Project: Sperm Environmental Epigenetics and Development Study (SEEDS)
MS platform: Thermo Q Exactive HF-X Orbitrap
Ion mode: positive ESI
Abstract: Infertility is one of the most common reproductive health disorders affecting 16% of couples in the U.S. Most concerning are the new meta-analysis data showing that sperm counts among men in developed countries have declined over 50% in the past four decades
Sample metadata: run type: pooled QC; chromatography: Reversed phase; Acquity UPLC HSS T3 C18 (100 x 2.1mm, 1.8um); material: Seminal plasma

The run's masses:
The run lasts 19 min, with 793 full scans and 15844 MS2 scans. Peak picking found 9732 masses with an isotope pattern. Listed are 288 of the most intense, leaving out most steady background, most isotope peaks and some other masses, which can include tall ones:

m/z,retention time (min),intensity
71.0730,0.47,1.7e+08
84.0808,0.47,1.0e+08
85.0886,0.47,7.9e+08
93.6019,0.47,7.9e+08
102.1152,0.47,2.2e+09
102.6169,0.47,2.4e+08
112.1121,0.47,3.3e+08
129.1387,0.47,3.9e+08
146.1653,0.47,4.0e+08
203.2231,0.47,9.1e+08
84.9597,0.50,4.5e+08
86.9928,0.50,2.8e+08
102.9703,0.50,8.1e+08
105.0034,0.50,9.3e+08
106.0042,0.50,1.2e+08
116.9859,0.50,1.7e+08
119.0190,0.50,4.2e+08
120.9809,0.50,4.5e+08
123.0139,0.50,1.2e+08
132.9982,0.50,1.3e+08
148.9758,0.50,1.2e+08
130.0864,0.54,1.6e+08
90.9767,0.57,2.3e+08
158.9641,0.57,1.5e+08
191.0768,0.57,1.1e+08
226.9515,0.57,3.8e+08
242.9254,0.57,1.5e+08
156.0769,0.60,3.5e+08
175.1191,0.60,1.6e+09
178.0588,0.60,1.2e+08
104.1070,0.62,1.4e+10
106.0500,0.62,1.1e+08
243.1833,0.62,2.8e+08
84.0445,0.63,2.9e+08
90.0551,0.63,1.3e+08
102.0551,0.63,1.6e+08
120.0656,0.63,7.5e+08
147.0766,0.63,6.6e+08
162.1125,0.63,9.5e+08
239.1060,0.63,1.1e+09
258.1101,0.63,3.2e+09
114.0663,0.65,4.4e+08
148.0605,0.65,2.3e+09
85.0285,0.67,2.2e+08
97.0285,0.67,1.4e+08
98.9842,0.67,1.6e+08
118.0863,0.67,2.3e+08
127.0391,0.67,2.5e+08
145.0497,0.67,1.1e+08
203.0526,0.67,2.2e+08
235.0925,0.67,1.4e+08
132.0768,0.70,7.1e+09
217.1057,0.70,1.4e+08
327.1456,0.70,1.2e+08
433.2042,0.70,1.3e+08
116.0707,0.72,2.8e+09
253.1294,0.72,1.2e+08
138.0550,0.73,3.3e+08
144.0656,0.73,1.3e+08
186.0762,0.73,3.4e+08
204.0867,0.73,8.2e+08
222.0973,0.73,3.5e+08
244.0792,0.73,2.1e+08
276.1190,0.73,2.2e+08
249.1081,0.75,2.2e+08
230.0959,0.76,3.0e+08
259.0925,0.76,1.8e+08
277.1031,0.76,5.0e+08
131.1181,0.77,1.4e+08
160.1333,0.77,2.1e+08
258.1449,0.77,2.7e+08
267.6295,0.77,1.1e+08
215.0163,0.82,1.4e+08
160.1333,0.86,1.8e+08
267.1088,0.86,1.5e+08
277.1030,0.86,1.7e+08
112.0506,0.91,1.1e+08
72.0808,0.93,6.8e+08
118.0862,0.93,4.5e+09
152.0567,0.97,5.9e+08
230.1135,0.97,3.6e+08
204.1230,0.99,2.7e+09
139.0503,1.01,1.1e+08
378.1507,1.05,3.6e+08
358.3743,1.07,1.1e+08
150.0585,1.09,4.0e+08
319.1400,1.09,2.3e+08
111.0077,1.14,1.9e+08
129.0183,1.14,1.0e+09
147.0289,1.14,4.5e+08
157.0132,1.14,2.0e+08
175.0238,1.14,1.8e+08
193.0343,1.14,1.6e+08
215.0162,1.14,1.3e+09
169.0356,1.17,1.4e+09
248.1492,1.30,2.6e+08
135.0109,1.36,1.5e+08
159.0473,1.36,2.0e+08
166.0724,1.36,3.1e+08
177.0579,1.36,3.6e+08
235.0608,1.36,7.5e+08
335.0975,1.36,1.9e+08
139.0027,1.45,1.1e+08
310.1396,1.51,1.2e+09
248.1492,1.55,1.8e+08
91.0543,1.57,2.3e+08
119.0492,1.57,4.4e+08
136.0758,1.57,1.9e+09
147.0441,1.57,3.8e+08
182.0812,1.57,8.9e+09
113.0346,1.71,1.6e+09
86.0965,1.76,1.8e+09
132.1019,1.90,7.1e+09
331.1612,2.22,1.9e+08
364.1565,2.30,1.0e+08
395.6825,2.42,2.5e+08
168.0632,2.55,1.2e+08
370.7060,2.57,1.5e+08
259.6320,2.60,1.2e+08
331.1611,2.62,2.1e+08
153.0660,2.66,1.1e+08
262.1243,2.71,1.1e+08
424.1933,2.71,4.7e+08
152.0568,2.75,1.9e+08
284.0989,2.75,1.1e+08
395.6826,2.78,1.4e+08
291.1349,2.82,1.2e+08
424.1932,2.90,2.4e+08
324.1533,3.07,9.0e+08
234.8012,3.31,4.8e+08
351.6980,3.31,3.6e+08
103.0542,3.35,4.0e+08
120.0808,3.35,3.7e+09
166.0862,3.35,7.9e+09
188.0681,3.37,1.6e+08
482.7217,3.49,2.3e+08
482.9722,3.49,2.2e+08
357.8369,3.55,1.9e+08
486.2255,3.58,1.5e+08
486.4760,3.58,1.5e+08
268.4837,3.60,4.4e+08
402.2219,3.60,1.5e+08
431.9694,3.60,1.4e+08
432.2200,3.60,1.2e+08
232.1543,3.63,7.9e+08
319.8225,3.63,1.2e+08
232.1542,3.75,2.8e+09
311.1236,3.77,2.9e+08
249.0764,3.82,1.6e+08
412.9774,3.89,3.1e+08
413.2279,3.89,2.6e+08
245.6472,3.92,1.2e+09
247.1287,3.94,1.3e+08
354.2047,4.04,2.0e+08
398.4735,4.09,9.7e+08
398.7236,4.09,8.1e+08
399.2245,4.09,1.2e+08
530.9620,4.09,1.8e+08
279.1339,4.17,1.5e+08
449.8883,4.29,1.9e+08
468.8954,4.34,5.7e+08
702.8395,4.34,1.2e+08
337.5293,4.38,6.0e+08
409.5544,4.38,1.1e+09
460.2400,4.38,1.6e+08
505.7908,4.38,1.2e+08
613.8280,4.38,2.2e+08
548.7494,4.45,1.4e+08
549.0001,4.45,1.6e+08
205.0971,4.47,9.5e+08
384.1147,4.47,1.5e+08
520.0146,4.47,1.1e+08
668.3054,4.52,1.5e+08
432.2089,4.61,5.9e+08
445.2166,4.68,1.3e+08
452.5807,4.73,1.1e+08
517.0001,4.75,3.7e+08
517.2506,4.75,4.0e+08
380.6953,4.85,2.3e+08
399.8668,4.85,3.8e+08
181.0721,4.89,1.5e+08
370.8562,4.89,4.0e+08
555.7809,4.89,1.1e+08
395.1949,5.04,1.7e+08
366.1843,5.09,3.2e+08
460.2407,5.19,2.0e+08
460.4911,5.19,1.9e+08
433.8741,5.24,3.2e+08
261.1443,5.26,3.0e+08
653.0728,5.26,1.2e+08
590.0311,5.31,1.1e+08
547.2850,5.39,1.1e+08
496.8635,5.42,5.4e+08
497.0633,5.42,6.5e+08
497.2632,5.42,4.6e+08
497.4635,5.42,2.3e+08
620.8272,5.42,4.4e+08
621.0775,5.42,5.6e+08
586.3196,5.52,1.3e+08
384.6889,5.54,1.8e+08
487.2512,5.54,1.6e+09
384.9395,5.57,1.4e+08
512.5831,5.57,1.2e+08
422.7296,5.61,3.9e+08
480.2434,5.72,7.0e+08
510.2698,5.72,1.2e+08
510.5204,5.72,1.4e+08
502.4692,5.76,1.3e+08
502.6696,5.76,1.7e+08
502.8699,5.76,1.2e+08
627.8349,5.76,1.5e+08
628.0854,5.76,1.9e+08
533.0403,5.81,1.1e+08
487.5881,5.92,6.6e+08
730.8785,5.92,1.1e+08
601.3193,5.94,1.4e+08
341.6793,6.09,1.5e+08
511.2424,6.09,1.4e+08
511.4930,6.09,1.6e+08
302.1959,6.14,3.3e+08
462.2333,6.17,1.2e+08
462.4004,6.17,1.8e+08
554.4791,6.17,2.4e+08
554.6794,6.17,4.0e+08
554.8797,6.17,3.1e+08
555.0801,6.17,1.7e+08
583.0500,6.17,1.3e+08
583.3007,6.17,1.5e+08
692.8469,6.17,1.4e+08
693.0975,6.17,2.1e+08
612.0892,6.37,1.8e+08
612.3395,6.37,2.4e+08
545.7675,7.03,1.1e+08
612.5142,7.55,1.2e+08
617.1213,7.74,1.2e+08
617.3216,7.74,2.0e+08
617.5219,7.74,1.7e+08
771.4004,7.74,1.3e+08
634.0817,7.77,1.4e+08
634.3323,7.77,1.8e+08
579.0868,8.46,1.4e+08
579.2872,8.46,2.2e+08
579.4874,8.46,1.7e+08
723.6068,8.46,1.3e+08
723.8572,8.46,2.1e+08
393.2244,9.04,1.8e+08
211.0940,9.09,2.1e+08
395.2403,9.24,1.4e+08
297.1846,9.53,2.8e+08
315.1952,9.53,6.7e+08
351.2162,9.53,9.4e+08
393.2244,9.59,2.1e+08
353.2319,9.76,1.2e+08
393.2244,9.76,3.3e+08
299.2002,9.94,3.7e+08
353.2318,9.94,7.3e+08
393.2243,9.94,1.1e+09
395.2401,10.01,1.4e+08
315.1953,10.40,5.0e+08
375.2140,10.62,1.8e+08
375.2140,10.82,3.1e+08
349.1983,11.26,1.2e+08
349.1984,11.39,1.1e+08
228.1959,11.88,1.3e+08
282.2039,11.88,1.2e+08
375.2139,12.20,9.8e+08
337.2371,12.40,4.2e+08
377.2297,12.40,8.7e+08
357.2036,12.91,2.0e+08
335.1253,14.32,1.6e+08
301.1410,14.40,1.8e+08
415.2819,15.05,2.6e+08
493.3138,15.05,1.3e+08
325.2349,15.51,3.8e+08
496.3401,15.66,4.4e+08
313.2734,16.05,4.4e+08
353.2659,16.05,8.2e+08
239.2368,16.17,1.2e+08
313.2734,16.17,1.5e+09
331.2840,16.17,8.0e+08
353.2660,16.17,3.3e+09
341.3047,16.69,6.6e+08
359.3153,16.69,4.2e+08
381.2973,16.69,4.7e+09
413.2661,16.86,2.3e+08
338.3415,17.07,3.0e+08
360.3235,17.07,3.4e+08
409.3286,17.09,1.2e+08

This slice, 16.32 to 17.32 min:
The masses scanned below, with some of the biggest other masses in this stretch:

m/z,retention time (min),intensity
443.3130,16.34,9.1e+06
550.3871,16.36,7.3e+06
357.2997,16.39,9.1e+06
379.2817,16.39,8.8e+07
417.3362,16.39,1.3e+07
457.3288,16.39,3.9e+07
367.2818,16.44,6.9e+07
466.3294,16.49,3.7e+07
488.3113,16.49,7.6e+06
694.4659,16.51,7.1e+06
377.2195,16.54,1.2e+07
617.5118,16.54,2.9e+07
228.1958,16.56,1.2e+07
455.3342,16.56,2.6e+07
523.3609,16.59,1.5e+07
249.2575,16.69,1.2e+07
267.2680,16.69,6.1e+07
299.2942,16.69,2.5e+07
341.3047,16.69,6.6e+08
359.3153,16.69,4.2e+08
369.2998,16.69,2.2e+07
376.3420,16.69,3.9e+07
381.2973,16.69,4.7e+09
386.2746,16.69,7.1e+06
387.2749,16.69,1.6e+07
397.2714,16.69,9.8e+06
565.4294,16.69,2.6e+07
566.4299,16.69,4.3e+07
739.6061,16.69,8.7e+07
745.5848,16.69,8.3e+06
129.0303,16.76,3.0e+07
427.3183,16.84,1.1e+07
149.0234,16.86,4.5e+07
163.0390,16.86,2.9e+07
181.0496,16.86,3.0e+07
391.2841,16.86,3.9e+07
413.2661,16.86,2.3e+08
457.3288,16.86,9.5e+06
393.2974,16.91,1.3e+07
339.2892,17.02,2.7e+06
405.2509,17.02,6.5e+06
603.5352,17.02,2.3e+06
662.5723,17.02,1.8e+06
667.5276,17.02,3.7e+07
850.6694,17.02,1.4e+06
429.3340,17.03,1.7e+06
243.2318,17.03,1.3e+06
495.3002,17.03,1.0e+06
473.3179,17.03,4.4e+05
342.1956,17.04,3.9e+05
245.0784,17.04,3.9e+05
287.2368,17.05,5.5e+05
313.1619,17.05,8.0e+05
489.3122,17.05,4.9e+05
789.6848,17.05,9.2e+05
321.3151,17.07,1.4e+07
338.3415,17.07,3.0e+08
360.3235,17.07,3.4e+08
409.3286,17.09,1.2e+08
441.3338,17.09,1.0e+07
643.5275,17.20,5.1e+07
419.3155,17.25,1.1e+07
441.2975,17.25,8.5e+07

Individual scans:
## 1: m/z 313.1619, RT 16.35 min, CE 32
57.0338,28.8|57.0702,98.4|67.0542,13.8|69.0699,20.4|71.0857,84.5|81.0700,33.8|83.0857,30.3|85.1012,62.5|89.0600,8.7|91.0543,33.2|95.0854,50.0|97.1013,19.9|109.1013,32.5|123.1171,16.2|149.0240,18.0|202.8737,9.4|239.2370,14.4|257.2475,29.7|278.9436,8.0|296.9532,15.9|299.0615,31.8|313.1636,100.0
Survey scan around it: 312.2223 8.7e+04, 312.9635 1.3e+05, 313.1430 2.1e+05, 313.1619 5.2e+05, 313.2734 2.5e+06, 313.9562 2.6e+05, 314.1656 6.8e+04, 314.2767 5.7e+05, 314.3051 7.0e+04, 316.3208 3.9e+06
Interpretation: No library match. No confident formula. Small ions: 123.1171 C9H15+, 109.1013 C8H13+, 97.1013 C7H13+, 95.0854 C7H11+, 91.0543 C7H7+, 89.0600 C4H9O2+, 85.1012 C6H13+, 83.0857 C6H11+, 81.0700 C6H9+, 71.0857 C5H11+, 69.0699 C5H9+, 67.0542 C5H7+, 57.0702 C4H9+, 57.0338 C3H5O+. Commonly read as 91.0543 (benzyl or tropylium), though other structures fit. The spectrum may be mixed.

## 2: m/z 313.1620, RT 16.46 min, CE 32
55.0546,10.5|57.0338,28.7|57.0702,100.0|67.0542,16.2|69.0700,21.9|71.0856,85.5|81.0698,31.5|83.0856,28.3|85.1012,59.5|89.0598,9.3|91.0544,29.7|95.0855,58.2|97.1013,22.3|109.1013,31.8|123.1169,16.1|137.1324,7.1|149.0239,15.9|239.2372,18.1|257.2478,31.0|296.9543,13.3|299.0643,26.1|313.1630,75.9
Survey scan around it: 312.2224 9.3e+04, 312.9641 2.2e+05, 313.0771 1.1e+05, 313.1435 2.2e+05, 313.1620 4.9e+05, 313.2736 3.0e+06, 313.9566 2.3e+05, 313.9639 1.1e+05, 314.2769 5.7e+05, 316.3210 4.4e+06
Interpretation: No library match. Tentative formulas, best first: C14H26NaO6+, score 0.14. Small ions: 137.1324 C10H17+, 123.1169 C9H15+, 109.1013 C8H13+, 97.1013 C7H13+, 95.0855 C7H11+, 91.0544 C7H7+, 89.0598 C4H9O2+, 85.1012 C6H13+, 83.0856 C6H11+, 81.0698 C6H9+, 71.0856 C5H11+, 69.0700 C5H9+, 67.0542 C5H7+, 57.0702 C4H9+, 57.0338 C3H5O+, 55.0546 C4H7+. Commonly read as 91.0544 (benzyl or tropylium), though other structures fit. The spectrum may be mixed.

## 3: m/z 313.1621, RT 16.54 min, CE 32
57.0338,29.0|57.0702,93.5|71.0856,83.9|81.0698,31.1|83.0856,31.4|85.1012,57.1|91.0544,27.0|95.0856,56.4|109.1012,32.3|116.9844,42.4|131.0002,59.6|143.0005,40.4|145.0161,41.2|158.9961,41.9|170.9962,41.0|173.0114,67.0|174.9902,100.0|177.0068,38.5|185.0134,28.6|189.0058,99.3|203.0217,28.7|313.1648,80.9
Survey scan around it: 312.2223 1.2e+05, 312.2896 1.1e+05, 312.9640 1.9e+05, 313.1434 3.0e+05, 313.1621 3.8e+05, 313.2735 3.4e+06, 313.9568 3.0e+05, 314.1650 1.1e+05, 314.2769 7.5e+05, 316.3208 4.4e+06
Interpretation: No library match. No confident formula. Small ions: 109.1012 C8H13+, 95.0856 C7H11+, 91.0544 C7H7+, 85.1012 C6H13+, 83.0856 C6H11+, 81.0698 C6H9+, 71.0856 C5H11+, 57.0702 C4H9+, 57.0338 C3H5O+. Commonly read as 91.0544 (benzyl or tropylium), though other structures fit. The spectrum may be mixed.

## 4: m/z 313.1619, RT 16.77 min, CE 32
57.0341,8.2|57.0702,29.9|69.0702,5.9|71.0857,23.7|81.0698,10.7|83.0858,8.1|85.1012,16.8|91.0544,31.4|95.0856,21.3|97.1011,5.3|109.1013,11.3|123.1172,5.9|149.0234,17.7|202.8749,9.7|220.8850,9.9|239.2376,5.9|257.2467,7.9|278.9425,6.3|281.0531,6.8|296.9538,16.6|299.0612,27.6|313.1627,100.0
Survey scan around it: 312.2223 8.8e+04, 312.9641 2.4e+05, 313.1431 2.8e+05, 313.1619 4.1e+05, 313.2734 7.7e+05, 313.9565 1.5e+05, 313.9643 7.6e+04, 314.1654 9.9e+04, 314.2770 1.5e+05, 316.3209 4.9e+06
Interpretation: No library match. No confident formula. Small ions: 123.1172 C9H15+, 109.1013 C8H13+, 97.1011 C7H13+, 95.0856 C7H11+, 91.0544 C7H7+, 85.1012 C6H13+, 83.0858 C6H11+, 81.0698 C6H9+, 71.0857 C5H11+, 69.0702 C5H9+, 57.0702 C4H9+, 57.0341 C3H5O+. Commonly read as 91.0544 (benzyl or tropylium), though other structures fit. The spectrum may be mixed.

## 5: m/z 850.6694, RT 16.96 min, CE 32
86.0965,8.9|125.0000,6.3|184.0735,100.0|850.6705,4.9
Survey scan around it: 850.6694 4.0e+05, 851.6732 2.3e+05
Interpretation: ether phosphatidylcholine; PC O-42:5; C50H92NO7P; [M+H]+. Sum composition; the individual chains are not resolved.
Annotated peaks: 850.6705 C50H93NO7P+ precursor; 184.0735 C5H15NO4P+; 125.0000 C2H6O4P+; 86.0965 C5H12N+

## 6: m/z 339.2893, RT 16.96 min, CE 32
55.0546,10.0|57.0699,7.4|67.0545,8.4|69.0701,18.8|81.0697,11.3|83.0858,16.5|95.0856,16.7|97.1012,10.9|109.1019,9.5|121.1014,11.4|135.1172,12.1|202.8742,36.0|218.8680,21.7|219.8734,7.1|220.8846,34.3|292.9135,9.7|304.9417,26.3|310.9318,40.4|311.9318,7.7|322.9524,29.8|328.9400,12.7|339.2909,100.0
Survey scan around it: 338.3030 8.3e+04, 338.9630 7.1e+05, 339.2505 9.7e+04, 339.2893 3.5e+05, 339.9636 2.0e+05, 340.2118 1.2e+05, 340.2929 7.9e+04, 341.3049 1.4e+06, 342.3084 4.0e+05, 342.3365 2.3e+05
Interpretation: Best ion formula, uncertain: C21H39O3+. May be an in-source fragment. The spectrum may be mixed.

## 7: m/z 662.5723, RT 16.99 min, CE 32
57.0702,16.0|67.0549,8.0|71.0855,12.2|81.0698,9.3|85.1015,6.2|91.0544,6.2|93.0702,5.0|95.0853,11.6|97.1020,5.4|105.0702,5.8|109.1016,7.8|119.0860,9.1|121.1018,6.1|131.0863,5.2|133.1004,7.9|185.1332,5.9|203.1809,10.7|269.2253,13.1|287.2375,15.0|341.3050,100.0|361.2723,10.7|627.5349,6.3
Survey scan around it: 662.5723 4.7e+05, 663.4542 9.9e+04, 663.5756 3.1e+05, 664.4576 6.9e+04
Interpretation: Level 3: DG 18:0_20:4 | C41H72O5 | [M+NH4]+. Chain lengths come from the fragments; sn-positions and double-bond positions are open.
Annotated peaks: 627.5349 C41H71O4+ (H2O + NH3 lost); 341.3050 C21H41O3+; 287.2375 C20H31O+; 185.1332 C14H17+; 133.1004 C10H13+; 131.0863 C10H11+; 121.1018 C9H13+; 119.0860 C9H11+; 109.1016 C8H13+; 105.0702 C8H9+; 97.1020 C7H13+; 95.0853 C7H11+; 93.0702 C7H9+; 91.0544 C7H7+; 85.1015 C6H13+; 81.0698 C6H9+; 71.0855 C5H11+; 67.0549 C5H7+; 57.0702 C4H9+

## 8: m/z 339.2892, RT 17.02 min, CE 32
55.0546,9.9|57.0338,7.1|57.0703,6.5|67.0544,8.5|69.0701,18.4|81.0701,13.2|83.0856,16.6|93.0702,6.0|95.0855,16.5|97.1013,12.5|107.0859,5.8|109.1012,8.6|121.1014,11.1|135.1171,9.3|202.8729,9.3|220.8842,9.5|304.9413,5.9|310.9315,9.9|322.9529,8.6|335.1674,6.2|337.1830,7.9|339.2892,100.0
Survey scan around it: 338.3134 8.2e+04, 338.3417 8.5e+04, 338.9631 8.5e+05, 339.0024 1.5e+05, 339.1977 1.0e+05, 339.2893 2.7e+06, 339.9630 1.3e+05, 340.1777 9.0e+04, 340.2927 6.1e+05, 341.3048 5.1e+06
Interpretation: Ion formula C21H39O3+; adduct and structure open. (p = 1.00). Likely class: Glycerolipids. May be an in-source fragment.
Annotated peaks: 339.2892 C21H39O3+ precursor; 135.1171 C10H15+; 121.1014 C9H13+; 109.1012 C8H13+; 107.0859 C8H11+; 97.1013 C7H13+; 95.0855 C7H11+; 93.0702 C7H9+; 83.0856 C6H11+; 81.0701 C6H9+; 69.0701 C5H9+; 67.0544 C5H7+; 57.0703 C4H9+; 57.0338 C3H5O+; 55.0546 C4H7+

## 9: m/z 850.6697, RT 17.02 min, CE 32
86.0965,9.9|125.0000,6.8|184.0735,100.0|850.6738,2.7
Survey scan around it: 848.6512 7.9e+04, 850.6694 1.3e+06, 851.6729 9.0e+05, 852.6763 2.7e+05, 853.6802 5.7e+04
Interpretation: [M+H]+ of PC O-42:5, C50H92NO7P (rule-based lipid annotation). Sum composition; the individual chains are not resolved.
Annotated peaks: 850.6738 C50H93NO7P+ precursor; 184.0735 C5H15NO4P+; 125.0000 C2H6O4P+; 86.0965 C5H12N+

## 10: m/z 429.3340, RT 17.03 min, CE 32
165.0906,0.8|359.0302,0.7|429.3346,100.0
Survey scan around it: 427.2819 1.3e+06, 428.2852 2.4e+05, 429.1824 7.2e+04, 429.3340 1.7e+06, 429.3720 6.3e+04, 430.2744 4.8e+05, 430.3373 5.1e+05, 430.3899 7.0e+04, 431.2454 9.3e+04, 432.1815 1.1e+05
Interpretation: Likely siloxane background ion. (p = 0.95)

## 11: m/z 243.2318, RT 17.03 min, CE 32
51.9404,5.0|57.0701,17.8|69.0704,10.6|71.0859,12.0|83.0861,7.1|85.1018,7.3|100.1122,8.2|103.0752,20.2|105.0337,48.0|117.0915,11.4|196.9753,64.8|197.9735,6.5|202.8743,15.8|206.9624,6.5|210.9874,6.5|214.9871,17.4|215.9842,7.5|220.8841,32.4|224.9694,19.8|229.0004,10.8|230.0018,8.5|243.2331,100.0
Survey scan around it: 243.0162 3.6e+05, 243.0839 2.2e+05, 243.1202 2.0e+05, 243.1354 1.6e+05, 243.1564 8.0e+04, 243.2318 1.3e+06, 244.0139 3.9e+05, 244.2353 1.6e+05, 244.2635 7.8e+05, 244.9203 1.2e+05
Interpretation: Ion C15H31O2+, likely [M+H]+ of C15H30O2; structure open.

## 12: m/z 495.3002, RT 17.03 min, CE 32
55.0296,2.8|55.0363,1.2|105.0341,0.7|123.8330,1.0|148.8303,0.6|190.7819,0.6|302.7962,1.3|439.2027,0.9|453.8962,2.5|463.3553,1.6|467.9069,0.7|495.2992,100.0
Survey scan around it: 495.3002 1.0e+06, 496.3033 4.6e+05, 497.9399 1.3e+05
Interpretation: Ion formula C29H45NaO3P+; adduct and structure open. Another ion of the same compound would help confirm this.

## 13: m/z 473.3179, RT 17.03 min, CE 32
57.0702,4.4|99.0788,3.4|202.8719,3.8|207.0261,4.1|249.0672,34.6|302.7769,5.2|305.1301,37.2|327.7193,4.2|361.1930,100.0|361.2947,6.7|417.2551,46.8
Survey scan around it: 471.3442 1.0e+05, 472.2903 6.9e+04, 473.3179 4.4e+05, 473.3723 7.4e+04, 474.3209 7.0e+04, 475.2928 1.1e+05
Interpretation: Ion C29H46O3P+, likely [M+H]+ of C29H45O3P; structure open. (p = 0.91). Likely class: Benzene and substituted derivatives.
Annotated peaks: 417.2551 C25H38O3P+ (C4H8 lost); 361.1930 C21H30O3P+; 305.1301 C17H22O3P+; 249.0672 C13H14O3P+; 57.0702 C4H9+
Candidates for C29H45O3P [M+H]+, with the chance of each: 0.25 CC(C)(C)c1ccc(OP(C)(=O)Oc2ccc(C(C)(C)C)cc2C(C)(C)C)c(C(C)(C)C)c1; 0.14 bis(2,4-ditert-butylphenyl) methyl phosphite, COP(Oc1ccc(C(C)(C)C)cc1C(C)(C)C)Oc1ccc(C(C)(C)C)cc1C(C)(C)C; 0.11 Cc1cc(C(C)(C)C)c(OP(O)Oc2ccc(C(C)(C)C)cc2C(C)(C)C)c(C(C)(C)C)c1; 0.50 none of these

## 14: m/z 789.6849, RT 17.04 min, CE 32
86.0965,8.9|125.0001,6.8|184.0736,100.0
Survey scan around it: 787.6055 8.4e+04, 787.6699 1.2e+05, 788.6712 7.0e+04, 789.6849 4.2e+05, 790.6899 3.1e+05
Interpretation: SM 40:0;O2, C45H93N2O6P, [M+H]+; sphingomyelin by its class-specific fragments. Only the total of carbons and double bonds is known.
Annotated peaks: 184.0736 C5H15NO4P+; 125.0001 C2H6O4P+; 86.0965 C5H12N+

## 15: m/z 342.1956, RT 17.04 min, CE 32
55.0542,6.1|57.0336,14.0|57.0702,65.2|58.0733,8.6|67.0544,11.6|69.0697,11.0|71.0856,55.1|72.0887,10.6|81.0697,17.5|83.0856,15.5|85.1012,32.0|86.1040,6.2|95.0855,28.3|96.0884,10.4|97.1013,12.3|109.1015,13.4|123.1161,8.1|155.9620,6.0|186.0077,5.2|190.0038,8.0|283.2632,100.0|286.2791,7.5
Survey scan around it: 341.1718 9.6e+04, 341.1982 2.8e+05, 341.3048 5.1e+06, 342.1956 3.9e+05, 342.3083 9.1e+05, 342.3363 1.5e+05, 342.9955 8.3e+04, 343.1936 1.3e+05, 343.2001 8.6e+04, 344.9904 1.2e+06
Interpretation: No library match. No confident formula. Small ions: 109.1015 C8H13+, 97.1013 C7H13+, 95.0855 C7H11+, 85.1012 C6H13+, 83.0856 C6H11+, 81.0697 C6H9+, 71.0856 C5H11+, 69.0697 C5H9+, 67.0544 C5H7+, 57.0702 C4H9+, 57.0336 C3H5O+, 55.0542 C4H7+. The spectrum may be mixed.

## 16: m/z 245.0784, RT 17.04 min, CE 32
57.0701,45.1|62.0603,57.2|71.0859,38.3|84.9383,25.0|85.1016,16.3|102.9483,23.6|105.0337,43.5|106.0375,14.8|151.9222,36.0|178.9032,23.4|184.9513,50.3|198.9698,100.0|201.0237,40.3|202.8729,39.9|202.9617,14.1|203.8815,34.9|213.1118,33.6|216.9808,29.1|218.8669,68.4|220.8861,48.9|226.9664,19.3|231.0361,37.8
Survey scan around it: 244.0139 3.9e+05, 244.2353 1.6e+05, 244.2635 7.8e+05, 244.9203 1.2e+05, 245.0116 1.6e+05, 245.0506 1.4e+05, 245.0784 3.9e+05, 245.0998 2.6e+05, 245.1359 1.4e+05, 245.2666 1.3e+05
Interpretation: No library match. No confident formula. Small ions: 85.1016 C6H13+, 71.0859 C5H11+, 62.0603 C2H8NO+, 57.0701 C4H9+. The spectrum may be mixed.

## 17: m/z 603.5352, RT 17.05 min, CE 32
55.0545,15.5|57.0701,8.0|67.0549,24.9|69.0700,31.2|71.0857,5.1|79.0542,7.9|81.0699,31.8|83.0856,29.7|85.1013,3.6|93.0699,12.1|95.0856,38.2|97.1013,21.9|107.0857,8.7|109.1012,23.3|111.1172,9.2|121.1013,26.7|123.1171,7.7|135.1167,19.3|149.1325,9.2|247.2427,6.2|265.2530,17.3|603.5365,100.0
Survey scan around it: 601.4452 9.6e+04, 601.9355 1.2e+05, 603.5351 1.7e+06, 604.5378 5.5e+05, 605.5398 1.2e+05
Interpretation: Ion formula C39H71O4+; adduct and structure open. (p = 1.00).
Annotated peaks: 603.5365 C39H71O4+ precursor; 265.2530 C18H33O+; 247.2427 C18H31+; 149.1325 C11H17+; 135.1167 C10H15+; 123.1171 C9H15+; 121.1013 C9H13+; 111.1172 C8H15+; 109.1012 C8H13+; 107.0857 C8H11+; 97.1013 C7H13+; 95.0856 C7H11+; 93.0699 C7H9+; 85.1013 C6H13+; 83.0856 C6H11+; 81.0699 C6H9+; 79.0542 C6H7+; 71.0857 C5H11+; 69.0700 C5H9+; 67.0549 C5H7+; 57.0701 C4H9+; 55.0545 C4H7+

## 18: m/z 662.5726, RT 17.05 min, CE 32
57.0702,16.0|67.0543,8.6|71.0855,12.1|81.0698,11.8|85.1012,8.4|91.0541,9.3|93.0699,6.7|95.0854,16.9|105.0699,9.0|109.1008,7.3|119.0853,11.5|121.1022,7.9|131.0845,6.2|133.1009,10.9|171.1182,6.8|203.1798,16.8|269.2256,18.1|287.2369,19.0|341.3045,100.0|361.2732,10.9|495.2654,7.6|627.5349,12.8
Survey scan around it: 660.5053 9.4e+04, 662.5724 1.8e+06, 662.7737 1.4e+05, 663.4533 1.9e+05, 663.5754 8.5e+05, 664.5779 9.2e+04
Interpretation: DG 18:0_20:4, C41H72O5, [M+NH4]+; diacylglycerol by its class-specific fragments. Chain lengths come from the fragments; sn-positions and double-bond positions are open.
Annotated peaks: 627.5349 C41H71O4+ (H2O + NH3 lost); 361.2732 C23H37O3+; 341.3045 C21H41O3+; 287.2369 C20H31O+; 269.2256 C20H29+; 203.1798 C15H23+; 133.1009 C10H13+; 121.1022 C9H13+; 119.0853 C9H11+; 109.1008 C8H13+; 105.0699 C8H9+; 95.0854 C7H11+; 93.0699 C7H9+; 91.0541 C7H7+; 85.1012 C6H13+; 81.0698 C6H9+; 71.0855 C5H11+; 67.0543 C5H7+; 57.0702 C4H9+

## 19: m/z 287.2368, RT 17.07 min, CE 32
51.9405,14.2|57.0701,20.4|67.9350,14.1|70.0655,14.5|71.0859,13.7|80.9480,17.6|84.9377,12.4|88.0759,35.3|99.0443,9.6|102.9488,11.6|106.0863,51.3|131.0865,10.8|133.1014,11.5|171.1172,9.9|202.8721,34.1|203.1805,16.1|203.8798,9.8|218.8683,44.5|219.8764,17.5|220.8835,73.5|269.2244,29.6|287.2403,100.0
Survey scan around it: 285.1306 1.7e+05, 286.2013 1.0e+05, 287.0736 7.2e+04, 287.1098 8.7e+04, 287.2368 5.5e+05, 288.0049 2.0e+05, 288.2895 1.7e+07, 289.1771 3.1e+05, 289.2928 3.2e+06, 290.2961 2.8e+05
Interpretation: Elutes with scan 7, which has this ion among its fragments, so it may be a piece broken off in the ion source. Going by this scan only: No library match. No confident formula. Small ions: 171.1172 C13H15+, 133.1014 C10H13+, 71.0859 C5H11+, 70.0655 C4H8N+, 57.0701 C4H9+. Commonly read as 70.0655 (proline immonium), though other structures fit.

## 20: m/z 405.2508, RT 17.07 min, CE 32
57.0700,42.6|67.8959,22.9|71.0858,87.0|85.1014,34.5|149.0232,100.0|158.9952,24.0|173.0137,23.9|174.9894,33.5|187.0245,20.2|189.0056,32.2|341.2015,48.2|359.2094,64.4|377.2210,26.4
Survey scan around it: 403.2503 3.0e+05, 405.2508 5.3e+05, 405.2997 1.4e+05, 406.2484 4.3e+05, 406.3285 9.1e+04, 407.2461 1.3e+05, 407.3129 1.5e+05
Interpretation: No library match. No confident formula. Mass differences fit C2H6O to 359.2094. Small ions: 85.1014 C6H13+, 71.0858 C5H11+, 57.0700 C4H9+.

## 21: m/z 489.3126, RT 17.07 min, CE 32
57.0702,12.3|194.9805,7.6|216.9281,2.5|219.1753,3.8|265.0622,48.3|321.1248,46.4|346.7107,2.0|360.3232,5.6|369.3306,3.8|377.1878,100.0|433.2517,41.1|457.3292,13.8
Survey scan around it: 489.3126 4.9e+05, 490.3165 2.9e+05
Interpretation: Ion C29H46O4P+, likely [M+H]+ of C29H45O4P; structure open. (p = 0.94).
Annotated peaks: 433.2517 C25H38O4P+ (C4H8 lost); 377.1878 C21H30O4P+; 321.1248 C17H22O4P+; 265.0622 C13H14O4P+; 57.0702 C4H9+

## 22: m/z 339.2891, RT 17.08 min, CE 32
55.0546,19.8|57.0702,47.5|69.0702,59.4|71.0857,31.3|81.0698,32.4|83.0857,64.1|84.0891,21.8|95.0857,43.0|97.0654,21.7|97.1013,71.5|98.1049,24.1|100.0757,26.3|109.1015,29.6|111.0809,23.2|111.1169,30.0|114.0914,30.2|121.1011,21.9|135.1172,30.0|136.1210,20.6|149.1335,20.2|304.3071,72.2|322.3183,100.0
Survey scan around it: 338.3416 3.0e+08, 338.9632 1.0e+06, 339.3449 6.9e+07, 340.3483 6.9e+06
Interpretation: Ion formula C21H39O3+; adduct and structure open. (p = 1.00) Likely class: Glycerolipids. May be an in-source fragment. The spectrum may be mixed.
Annotated peaks: 149.1335 C11H17+; 135.1172 C10H15+; 121.1011 C9H13+; 111.1169 C8H15+; 111.0809 C7H11O+; 109.1015 C8H13+; 97.1013 C7H13+; 97.0654 C6H9O+; 95.0857 C7H11+; 83.0857 C6H11+; 81.0698 C6H9+; 71.0857 C5H11+; 69.0702 C5H9+; 57.0702 C4H9+; 55.0546 C4H7+

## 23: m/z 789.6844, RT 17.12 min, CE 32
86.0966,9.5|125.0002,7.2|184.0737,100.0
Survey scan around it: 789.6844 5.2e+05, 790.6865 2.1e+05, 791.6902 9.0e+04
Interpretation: [M+H]+ of SM 40:0;O2, C45H93N2O6P (rule-based lipid annotation).
Annotated peaks: 184.0737 C5H15NO4P+; 125.0002 C2H6O4P+; 86.0966 C5H12N+

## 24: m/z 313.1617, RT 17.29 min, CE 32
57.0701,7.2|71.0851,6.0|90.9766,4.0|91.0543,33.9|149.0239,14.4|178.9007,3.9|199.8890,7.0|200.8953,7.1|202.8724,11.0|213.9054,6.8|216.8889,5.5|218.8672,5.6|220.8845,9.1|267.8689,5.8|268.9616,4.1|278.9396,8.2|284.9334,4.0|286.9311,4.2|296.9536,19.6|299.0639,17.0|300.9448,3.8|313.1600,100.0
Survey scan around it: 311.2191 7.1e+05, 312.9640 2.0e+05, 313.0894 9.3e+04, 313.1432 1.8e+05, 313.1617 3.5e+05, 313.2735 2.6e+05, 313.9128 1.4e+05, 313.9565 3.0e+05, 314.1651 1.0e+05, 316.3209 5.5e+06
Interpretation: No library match. No confident formula. Small ions: 91.0543 C7H7+, 71.0851 C5H11+, 57.0701 C4H9+. Commonly read as 91.0543 (benzyl or tropylium), though other structures fit. The spectrum may be mixed.

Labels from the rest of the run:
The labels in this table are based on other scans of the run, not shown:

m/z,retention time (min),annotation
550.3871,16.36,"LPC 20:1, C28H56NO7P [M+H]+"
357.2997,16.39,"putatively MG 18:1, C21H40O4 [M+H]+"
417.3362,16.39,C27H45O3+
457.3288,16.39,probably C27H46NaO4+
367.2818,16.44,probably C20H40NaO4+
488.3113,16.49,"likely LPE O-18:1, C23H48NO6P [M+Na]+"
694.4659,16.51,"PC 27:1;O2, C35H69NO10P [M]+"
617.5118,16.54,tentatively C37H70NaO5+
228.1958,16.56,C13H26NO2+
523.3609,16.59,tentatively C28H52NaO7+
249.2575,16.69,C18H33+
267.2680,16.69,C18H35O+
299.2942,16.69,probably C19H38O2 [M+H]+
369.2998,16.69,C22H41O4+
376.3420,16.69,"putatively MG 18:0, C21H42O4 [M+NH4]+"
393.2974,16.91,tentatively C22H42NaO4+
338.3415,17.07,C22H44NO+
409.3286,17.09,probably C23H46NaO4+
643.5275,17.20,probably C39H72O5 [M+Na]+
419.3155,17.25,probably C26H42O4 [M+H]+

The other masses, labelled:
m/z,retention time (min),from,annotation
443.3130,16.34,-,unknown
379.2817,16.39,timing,probably [M+Na]+ of the molecule that gives 357.2997 (putatively MG 18:1)
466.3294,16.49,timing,probably [M+H]+ of the molecule that gives 488.3113 (likely LPE O-18:1)
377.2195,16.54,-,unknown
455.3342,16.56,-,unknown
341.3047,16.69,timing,probably [M+H-H2O]+ of the molecule that gives 376.3420 (putatively MG 18:0)
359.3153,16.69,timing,probably [M+H]+ of the molecule that gives 376.3420 (putatively MG 18:0)
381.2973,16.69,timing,probably [M+Na]+ of the molecule that gives 376.3420 (putatively MG 18:0)
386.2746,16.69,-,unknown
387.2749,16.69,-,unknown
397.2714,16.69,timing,probably [M+K]+ of the molecule that gives 376.3420 (putatively MG 18:0)
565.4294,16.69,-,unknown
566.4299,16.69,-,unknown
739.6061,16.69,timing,probably [2M+Na]+ of the molecule that gives 376.3420 (putatively MG 18:0)
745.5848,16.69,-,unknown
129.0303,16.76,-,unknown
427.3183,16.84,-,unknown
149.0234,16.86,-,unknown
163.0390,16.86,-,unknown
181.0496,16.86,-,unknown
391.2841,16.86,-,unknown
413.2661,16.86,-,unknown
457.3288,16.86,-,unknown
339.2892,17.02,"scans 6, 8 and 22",tentatively C21H39O3+ (the spectrum may be mixed)
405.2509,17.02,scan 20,unknown
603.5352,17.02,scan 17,C39H71O4+
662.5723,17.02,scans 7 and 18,"DG 18:0_20:4, C41H72O5 [M+NH4]+"
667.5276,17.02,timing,probably [M+Na]+ of the molecule that gives 662.5723 (DG 18:0_20:4)
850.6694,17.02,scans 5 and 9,"PC O-42:5, C50H92NO7P [M+H]+"
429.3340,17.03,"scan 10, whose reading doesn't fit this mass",unknown
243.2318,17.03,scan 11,probably C15H30O2 [M+H]+
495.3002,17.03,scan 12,probably C29H45NaO3P+
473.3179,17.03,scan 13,probably C29H45O3P [M+H]+
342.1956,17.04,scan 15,unknown
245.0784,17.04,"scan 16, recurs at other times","unknown (perhaps background, or a peak's tail)"
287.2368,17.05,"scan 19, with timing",probably an in-source fragment of the molecule that gives 662.5723 (DG 18:0_20:4)
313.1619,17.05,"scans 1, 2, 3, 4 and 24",unknown
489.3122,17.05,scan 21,probably C29H45O4P [M+H]+
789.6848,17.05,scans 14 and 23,"SM 40:0;O2, C45H93N2O6P [M+H]+"
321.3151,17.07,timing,probably [M+H-NH3]+ of the molecule that gives 338.3415 (C22H43NO)
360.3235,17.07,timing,probably [M+Na]+ of the molecule that gives 338.3415 (C22H43NO)
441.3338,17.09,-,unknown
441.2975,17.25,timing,probably [M+Na]+ of the molecule that gives 419.3155 (C26H42O4)

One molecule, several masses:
- At 16.39 min, 2 masses probably come from one molecule, putatively MG 18:1 (C21H40O4): 357.2997 [M+H]+ and 379.2817 [M+Na]+.
- At 16.49 min, 2 masses probably come from one molecule, likely LPE O-18:1 (C23H48NO6P): 488.3113 [M+Na]+ and 466.3294 [M+H]+.
- At 16.69 min, 6 masses probably come from one molecule, putatively MG 18:0 (C21H42O4): 376.3420 [M+NH4]+, 359.3153 [M+H]+, 381.2973 [M+Na]+, 397.2714 [M+K]+, 341.3047 [M+H-H2O]+ and 739.6061 [2M+Na]+.
- At 17.02 min, 3 masses probably come from one molecule, DG 18:0_20:4 (C41H72O5): 662.5723 [M+NH4]+, 667.5276 [M+Na]+ and 287.2368 fragment.
- At 17.07 min, 3 masses probably come from one molecule, C22H43NO: 338.3415 [M+H]+, 360.3235 [M+Na]+ and 321.3151 [M+H-NH3]+.
- At 17.25 min, 2 masses probably come from one molecule, C26H42O4: 419.3155 [M+H]+ and 441.2975 [M+Na]+.